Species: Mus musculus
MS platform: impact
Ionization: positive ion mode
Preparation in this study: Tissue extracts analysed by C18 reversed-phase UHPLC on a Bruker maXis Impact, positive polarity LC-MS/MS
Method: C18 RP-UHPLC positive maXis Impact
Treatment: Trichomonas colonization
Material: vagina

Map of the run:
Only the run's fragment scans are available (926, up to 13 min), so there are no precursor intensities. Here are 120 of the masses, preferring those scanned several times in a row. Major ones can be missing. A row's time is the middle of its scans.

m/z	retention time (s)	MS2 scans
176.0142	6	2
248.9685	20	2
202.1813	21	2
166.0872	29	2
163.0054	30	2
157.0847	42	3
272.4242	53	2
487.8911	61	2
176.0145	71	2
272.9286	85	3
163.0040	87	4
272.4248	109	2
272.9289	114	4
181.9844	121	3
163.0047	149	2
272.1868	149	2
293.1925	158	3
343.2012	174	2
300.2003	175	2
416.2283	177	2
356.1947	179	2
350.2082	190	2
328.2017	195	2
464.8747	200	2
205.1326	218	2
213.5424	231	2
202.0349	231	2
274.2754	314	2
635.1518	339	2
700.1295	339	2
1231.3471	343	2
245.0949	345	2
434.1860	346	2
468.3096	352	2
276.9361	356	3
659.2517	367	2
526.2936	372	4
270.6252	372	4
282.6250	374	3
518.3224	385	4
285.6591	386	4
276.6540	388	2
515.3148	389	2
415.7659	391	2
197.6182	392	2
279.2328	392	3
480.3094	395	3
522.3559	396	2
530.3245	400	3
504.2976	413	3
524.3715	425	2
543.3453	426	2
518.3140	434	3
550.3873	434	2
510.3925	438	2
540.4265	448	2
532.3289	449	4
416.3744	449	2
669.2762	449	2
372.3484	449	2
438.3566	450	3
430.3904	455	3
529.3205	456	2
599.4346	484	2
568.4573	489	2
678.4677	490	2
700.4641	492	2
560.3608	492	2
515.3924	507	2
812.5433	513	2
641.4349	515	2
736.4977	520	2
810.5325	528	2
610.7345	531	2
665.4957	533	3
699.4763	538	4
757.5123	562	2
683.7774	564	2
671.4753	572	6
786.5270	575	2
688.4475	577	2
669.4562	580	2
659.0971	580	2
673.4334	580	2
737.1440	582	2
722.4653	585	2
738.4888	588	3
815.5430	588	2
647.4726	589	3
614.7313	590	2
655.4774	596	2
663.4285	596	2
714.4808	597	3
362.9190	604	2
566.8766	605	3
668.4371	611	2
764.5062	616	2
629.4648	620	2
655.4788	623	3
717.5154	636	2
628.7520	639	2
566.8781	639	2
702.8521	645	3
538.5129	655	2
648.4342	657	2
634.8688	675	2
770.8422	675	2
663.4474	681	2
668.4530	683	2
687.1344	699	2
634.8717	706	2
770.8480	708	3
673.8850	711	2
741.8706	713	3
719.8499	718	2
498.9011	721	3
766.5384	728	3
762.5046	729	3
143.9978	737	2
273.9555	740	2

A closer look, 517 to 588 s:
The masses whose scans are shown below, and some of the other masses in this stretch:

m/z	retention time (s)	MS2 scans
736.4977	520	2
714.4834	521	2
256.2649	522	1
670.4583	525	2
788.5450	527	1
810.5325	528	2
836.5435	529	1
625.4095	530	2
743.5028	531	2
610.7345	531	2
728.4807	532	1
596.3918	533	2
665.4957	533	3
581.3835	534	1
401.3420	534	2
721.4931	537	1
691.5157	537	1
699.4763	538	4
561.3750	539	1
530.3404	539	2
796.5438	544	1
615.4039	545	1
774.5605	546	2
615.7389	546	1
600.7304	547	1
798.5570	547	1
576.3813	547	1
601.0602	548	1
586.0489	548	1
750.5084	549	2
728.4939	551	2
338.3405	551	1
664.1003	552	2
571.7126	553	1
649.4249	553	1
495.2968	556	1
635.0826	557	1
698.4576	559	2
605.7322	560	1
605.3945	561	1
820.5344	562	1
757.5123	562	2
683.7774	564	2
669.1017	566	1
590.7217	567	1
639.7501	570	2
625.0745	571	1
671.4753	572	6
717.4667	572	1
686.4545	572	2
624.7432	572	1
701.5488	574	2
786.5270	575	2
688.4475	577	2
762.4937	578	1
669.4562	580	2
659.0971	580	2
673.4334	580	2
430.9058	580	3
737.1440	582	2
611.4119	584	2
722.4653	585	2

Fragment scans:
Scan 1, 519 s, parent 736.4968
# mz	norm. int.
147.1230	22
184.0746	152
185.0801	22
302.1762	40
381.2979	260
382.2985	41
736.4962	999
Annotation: Ion formula probably C41H71NO8P+. This scan alone may not settle the call.

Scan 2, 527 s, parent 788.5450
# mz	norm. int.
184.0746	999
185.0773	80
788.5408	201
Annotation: Probably PS 36:2, C42H78NO10P, as [M+H]+.
Peak assignments: 184.0746 = C5H15NO4P+; 788.5408 = C42H79NO10P+ precursor

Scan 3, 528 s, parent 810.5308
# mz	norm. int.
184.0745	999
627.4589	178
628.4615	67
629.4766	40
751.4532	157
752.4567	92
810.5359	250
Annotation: Likely formula C44H76NO10P ([M+H]+, ion C44H77NO10P+). Likely class: Glycerophospholipids. This scan alone may not settle the call.
Peak assignments: 184.0745 = C5H15NO4P+; 627.4589 = C39H64O4P+; 752.4567 = C40H67NO10P+ (loss of C4H10); 810.5359 = C44H77NO10P+ precursor

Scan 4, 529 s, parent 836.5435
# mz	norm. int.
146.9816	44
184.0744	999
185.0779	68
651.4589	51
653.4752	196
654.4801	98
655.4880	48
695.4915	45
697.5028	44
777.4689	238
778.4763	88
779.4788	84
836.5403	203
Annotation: Ion formula probably C46H79NO10P+. This spectrum alone may not be enough to confirm it.
Peak assignments: 184.0744 = C5H15NO4P+; 653.4752 = C41H66O4P+; 655.4880 = C41H68O4P+; 836.5403 = C46H79NO10P+ precursor

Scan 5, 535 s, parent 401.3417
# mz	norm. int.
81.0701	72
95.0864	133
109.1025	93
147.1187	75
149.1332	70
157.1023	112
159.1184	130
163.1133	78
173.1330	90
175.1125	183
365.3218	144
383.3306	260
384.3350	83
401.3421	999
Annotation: Ion formula C27H45O2+; adduct and structure open. Likely class: Steroids and steroid derivatives.
Ranked candidates for C27H44O2 [M+H]+: 7-Oxocholesterol, CC(C)CCCC(C)C1CCC2C3C(=O)C=C4CC(O)CCC4(C)C3CCC12C 9%; alfacalcidol, C=C1C(=CC=C2CCCC3(C)C2CCC3C(C)CCCC(C)C)CC(O)CC1O 6%; none of these 85%
Peak assignments: 81.0701 = C6H9+; 95.0864 = C7H11+; 109.1025 = C8H13+; 147.1187 = C11H15+; 149.1332 = C11H17+; 157.1023 = C12H13+; 159.1184 = C12H15+; 163.1133 = C11H15O+; 173.1330 = C13H17+; 175.1125 = C12H15O+; 365.3218 = C27H41+ (loss of 2 H2O); 401.3421 = C27H45O2+ precursor

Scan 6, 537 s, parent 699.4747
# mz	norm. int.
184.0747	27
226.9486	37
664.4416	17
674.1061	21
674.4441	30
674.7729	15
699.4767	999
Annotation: Ion formula probably C37H68N2O8P+. This scan alone may not settle the call.

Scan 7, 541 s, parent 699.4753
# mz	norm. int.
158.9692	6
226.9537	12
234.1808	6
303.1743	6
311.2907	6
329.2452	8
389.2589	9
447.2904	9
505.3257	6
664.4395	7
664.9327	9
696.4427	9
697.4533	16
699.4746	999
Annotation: Ion formula probably C37H68N2O8P+. This scan alone may not settle the call.

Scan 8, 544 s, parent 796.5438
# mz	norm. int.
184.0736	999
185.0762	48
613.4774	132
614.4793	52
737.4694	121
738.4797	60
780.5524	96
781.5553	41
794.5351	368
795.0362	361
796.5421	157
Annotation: Ion formula C42H80NNaO9P+; adduct and structure open. Likely class: Glycerophospholipids. This ion alone may not settle the call.

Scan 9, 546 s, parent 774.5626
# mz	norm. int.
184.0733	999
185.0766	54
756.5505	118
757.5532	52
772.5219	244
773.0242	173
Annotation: Ion formula C42H81NO9P+; adduct and structure open. Likely class: Glycerophospholipids. This scan alone may not settle the call.

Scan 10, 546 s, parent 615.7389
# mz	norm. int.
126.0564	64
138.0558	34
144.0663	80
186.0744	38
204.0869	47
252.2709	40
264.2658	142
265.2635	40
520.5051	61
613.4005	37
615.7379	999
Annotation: Unassigned.

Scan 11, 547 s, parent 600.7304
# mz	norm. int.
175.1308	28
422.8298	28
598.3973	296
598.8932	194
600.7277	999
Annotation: Likely inorganic or metal-containing ion. This scan alone may not settle the call.

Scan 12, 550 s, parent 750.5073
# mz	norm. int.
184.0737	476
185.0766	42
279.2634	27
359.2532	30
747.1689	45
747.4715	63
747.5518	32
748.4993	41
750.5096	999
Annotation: Lipid: PC 34:6 (C42H72NO8P, [M+H]+).
Peak assignments: 184.0737 = C5H15NO4P+; 750.5096 = C42H73NO8P+ precursor

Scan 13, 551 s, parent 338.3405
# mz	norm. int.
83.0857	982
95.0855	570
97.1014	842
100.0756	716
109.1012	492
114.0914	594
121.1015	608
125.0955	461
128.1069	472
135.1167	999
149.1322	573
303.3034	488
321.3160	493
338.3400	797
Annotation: Neutral losses: NH3 to 321.3160.

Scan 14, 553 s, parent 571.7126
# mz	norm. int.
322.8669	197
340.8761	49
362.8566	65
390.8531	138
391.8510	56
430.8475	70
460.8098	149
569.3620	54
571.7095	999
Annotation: Likely inorganic or metal-containing ion.

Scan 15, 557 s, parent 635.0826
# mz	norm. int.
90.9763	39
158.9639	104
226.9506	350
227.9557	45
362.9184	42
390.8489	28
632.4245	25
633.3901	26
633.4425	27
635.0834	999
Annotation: Likely inorganic or metal-containing ion.

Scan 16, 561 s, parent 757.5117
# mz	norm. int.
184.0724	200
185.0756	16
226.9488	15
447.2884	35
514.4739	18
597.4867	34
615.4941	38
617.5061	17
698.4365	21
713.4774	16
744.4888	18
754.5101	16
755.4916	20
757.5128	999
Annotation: Ion formula probably C40H74N2O9P+. This scan alone may not settle the call.

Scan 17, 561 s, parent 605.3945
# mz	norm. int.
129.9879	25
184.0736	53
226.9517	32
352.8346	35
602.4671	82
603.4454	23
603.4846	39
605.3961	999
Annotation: Ion formula probably C30H58N2O8P+. This scan alone may not settle the call.

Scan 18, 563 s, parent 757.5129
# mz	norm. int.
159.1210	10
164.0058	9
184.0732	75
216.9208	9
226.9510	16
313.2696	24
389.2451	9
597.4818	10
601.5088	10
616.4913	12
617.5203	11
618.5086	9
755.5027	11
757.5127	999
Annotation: Ion formula probably C40H74N2O9P+.
Peak assignments: 616.4913 = C38H67NO3P+; 757.5127 = C40H74N2O9P+ precursor

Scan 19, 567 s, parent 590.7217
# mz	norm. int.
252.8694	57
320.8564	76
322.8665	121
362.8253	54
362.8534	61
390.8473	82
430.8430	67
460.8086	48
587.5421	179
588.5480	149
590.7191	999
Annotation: Likely inorganic or metal-containing ion.

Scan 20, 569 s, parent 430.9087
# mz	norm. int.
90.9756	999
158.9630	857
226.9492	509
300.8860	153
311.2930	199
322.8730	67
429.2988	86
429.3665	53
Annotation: Likely inorganic or metal-containing ion.

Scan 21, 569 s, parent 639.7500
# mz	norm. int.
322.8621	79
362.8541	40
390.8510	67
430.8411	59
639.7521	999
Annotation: Likely inorganic or metal-containing ion.

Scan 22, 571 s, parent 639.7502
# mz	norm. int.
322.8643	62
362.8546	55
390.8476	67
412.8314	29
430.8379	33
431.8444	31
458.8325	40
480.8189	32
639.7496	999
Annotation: Likely inorganic or metal-containing ion.

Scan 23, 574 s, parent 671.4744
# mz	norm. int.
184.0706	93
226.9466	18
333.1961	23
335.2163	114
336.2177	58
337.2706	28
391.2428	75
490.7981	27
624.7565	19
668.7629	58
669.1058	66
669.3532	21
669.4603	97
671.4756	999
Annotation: Tentative formulas, best first: C34H69N2NaO7P+, score 0.32.

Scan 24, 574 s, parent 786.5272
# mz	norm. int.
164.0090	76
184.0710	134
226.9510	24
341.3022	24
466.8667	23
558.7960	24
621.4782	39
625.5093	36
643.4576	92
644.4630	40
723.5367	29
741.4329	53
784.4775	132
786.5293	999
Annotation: Ion formula probably C42H77NO10P+.

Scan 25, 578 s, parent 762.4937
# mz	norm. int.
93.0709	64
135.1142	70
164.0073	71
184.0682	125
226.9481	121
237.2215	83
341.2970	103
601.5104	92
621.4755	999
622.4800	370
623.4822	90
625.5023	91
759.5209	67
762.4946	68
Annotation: Neutral losses: C2H8NO4P to 621.4755.

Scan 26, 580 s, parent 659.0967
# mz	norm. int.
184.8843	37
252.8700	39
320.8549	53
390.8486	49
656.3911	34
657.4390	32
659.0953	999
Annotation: Likely inorganic or metal-containing ion.

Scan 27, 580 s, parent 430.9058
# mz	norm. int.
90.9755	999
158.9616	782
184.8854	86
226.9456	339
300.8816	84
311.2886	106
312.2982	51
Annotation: Likely inorganic or metal-containing ion.

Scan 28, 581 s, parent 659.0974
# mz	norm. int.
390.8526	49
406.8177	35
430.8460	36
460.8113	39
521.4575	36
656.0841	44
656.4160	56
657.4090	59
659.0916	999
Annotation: Likely inorganic or metal-containing ion. This scan alone may not settle the call.

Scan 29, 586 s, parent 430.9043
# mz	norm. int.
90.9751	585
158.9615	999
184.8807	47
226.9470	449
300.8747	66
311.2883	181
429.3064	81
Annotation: Likely inorganic or metal-containing ion.

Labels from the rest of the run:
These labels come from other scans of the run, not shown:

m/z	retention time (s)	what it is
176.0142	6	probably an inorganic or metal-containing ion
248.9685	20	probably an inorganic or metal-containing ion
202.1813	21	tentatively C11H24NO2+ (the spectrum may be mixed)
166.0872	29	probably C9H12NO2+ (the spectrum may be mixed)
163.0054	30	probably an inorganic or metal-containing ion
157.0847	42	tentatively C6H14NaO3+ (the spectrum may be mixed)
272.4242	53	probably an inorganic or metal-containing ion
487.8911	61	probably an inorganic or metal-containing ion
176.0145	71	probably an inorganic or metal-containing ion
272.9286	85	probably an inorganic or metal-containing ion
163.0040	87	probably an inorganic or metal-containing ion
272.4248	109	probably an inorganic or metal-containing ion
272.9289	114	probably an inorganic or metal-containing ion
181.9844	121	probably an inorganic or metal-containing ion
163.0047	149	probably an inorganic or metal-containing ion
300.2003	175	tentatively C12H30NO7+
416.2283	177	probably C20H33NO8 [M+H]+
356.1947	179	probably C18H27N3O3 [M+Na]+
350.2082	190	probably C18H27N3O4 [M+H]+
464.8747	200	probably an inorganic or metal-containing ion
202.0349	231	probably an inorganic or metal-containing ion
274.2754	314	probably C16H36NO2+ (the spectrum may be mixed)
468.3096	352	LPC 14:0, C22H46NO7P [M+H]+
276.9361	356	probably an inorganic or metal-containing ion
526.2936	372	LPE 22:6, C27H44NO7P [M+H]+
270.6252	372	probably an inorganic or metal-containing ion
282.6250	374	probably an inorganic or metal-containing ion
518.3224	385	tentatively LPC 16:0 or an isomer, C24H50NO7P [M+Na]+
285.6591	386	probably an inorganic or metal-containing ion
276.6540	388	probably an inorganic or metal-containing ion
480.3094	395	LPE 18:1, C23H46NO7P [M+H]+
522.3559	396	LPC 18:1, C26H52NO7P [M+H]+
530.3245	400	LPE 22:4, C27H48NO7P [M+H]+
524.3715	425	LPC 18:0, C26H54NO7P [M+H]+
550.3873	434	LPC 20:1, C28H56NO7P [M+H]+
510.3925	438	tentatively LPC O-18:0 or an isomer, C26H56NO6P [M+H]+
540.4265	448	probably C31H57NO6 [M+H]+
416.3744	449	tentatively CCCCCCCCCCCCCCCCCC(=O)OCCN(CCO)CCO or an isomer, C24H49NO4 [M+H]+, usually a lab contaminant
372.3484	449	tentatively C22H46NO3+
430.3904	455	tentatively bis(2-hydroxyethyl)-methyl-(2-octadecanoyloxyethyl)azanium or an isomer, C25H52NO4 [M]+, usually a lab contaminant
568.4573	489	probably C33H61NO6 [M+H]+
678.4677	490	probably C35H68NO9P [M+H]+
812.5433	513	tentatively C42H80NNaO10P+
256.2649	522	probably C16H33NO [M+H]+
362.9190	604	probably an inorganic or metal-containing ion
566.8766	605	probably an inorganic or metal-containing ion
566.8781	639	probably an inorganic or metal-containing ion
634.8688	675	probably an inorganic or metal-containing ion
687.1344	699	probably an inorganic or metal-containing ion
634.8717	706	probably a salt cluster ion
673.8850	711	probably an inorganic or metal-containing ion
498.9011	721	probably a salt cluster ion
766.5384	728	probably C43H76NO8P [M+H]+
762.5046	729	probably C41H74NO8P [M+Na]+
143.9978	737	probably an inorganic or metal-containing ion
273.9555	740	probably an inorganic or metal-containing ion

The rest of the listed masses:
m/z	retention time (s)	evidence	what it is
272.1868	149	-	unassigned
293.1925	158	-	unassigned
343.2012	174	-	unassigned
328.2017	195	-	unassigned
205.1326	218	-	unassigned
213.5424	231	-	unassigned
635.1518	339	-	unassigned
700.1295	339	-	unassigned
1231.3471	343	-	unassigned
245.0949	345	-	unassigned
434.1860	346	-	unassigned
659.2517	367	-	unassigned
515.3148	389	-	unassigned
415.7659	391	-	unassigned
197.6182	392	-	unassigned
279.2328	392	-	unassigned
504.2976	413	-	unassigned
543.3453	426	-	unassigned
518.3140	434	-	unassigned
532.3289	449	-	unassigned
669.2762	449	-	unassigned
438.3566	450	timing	probably [M+Na]+ of the molecule that gives 416.3744 (tentatively CCCCCCCCCCCCCCCCCC(=O)OCCN(CCO)CCO or an isomer), usually a lab contaminant
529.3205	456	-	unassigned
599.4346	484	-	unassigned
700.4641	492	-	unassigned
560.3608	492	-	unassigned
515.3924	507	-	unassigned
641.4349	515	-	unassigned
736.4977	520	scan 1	tentatively C41H71NO8P+
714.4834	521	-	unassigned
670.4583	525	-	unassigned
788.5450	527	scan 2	likely PS 36:2, C42H78NO10P [M+H]+
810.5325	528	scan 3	probably C44H76NO10P [M+H]+
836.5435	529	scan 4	tentatively C46H79NO10P+
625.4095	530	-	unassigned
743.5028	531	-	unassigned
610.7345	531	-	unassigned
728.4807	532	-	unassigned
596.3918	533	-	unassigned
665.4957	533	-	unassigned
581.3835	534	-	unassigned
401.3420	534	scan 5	C27H45O2+
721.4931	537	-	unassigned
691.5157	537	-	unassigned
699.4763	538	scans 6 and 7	tentatively C37H68N2O8P+
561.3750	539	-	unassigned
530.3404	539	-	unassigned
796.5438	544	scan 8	probably C42H80NNaO9P+
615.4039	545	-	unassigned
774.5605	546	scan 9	probably C42H81NO9P+
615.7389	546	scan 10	unassigned
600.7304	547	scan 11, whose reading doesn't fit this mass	unassigned
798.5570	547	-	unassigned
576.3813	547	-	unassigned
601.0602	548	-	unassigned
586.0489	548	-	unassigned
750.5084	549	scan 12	PC 34:6, C42H72NO8P [M+H]+
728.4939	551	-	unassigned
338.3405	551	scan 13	unassigned
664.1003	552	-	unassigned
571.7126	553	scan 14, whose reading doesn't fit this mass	unassigned
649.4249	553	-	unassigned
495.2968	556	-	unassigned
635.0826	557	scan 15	probably an inorganic or metal-containing ion
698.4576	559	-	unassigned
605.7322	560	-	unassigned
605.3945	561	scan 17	tentatively C30H58N2O8P+
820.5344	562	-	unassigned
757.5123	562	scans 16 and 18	tentatively C40H74N2O9P+
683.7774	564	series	probably a PEG-type polymer or detergent, in a series with steps of C2H4O
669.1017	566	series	probably a PEG-type polymer or detergent, in a series with steps of C2H4O
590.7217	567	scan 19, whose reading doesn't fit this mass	unassigned
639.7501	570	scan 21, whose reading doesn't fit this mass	probably a PEG-type polymer or detergent, in a series with steps of C2H4O
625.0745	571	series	probably a PEG-type polymer or detergent, in a series with steps of C2H4O
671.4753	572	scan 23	unassigned
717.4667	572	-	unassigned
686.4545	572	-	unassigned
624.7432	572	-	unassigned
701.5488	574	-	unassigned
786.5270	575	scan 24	tentatively C42H77NO10P+
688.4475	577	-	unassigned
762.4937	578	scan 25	unassigned
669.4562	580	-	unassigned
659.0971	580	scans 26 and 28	probably an inorganic or metal-containing ion
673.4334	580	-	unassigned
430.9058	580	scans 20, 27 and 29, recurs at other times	probably an inorganic or metal-containing ion (perhaps background, or a peak's tail)
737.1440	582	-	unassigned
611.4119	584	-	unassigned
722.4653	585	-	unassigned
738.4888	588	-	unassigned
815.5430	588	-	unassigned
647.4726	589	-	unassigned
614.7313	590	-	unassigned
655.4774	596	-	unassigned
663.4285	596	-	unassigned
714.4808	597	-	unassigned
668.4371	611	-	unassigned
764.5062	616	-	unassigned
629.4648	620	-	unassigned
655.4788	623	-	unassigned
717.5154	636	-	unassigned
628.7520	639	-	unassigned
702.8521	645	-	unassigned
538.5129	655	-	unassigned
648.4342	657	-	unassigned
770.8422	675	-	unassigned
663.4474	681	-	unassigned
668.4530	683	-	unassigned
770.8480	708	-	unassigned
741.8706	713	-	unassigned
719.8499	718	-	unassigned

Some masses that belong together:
- At 449 s, 2 masses probably come from one molecule, tentatively CCCCCCCCCCCCCCCCCC(=O)OCCN(CCO)CCO or an isomer (C24H49NO4), usually a lab contaminant: 416.3744 [M+H]+ and 438.3566 [M+Na]+.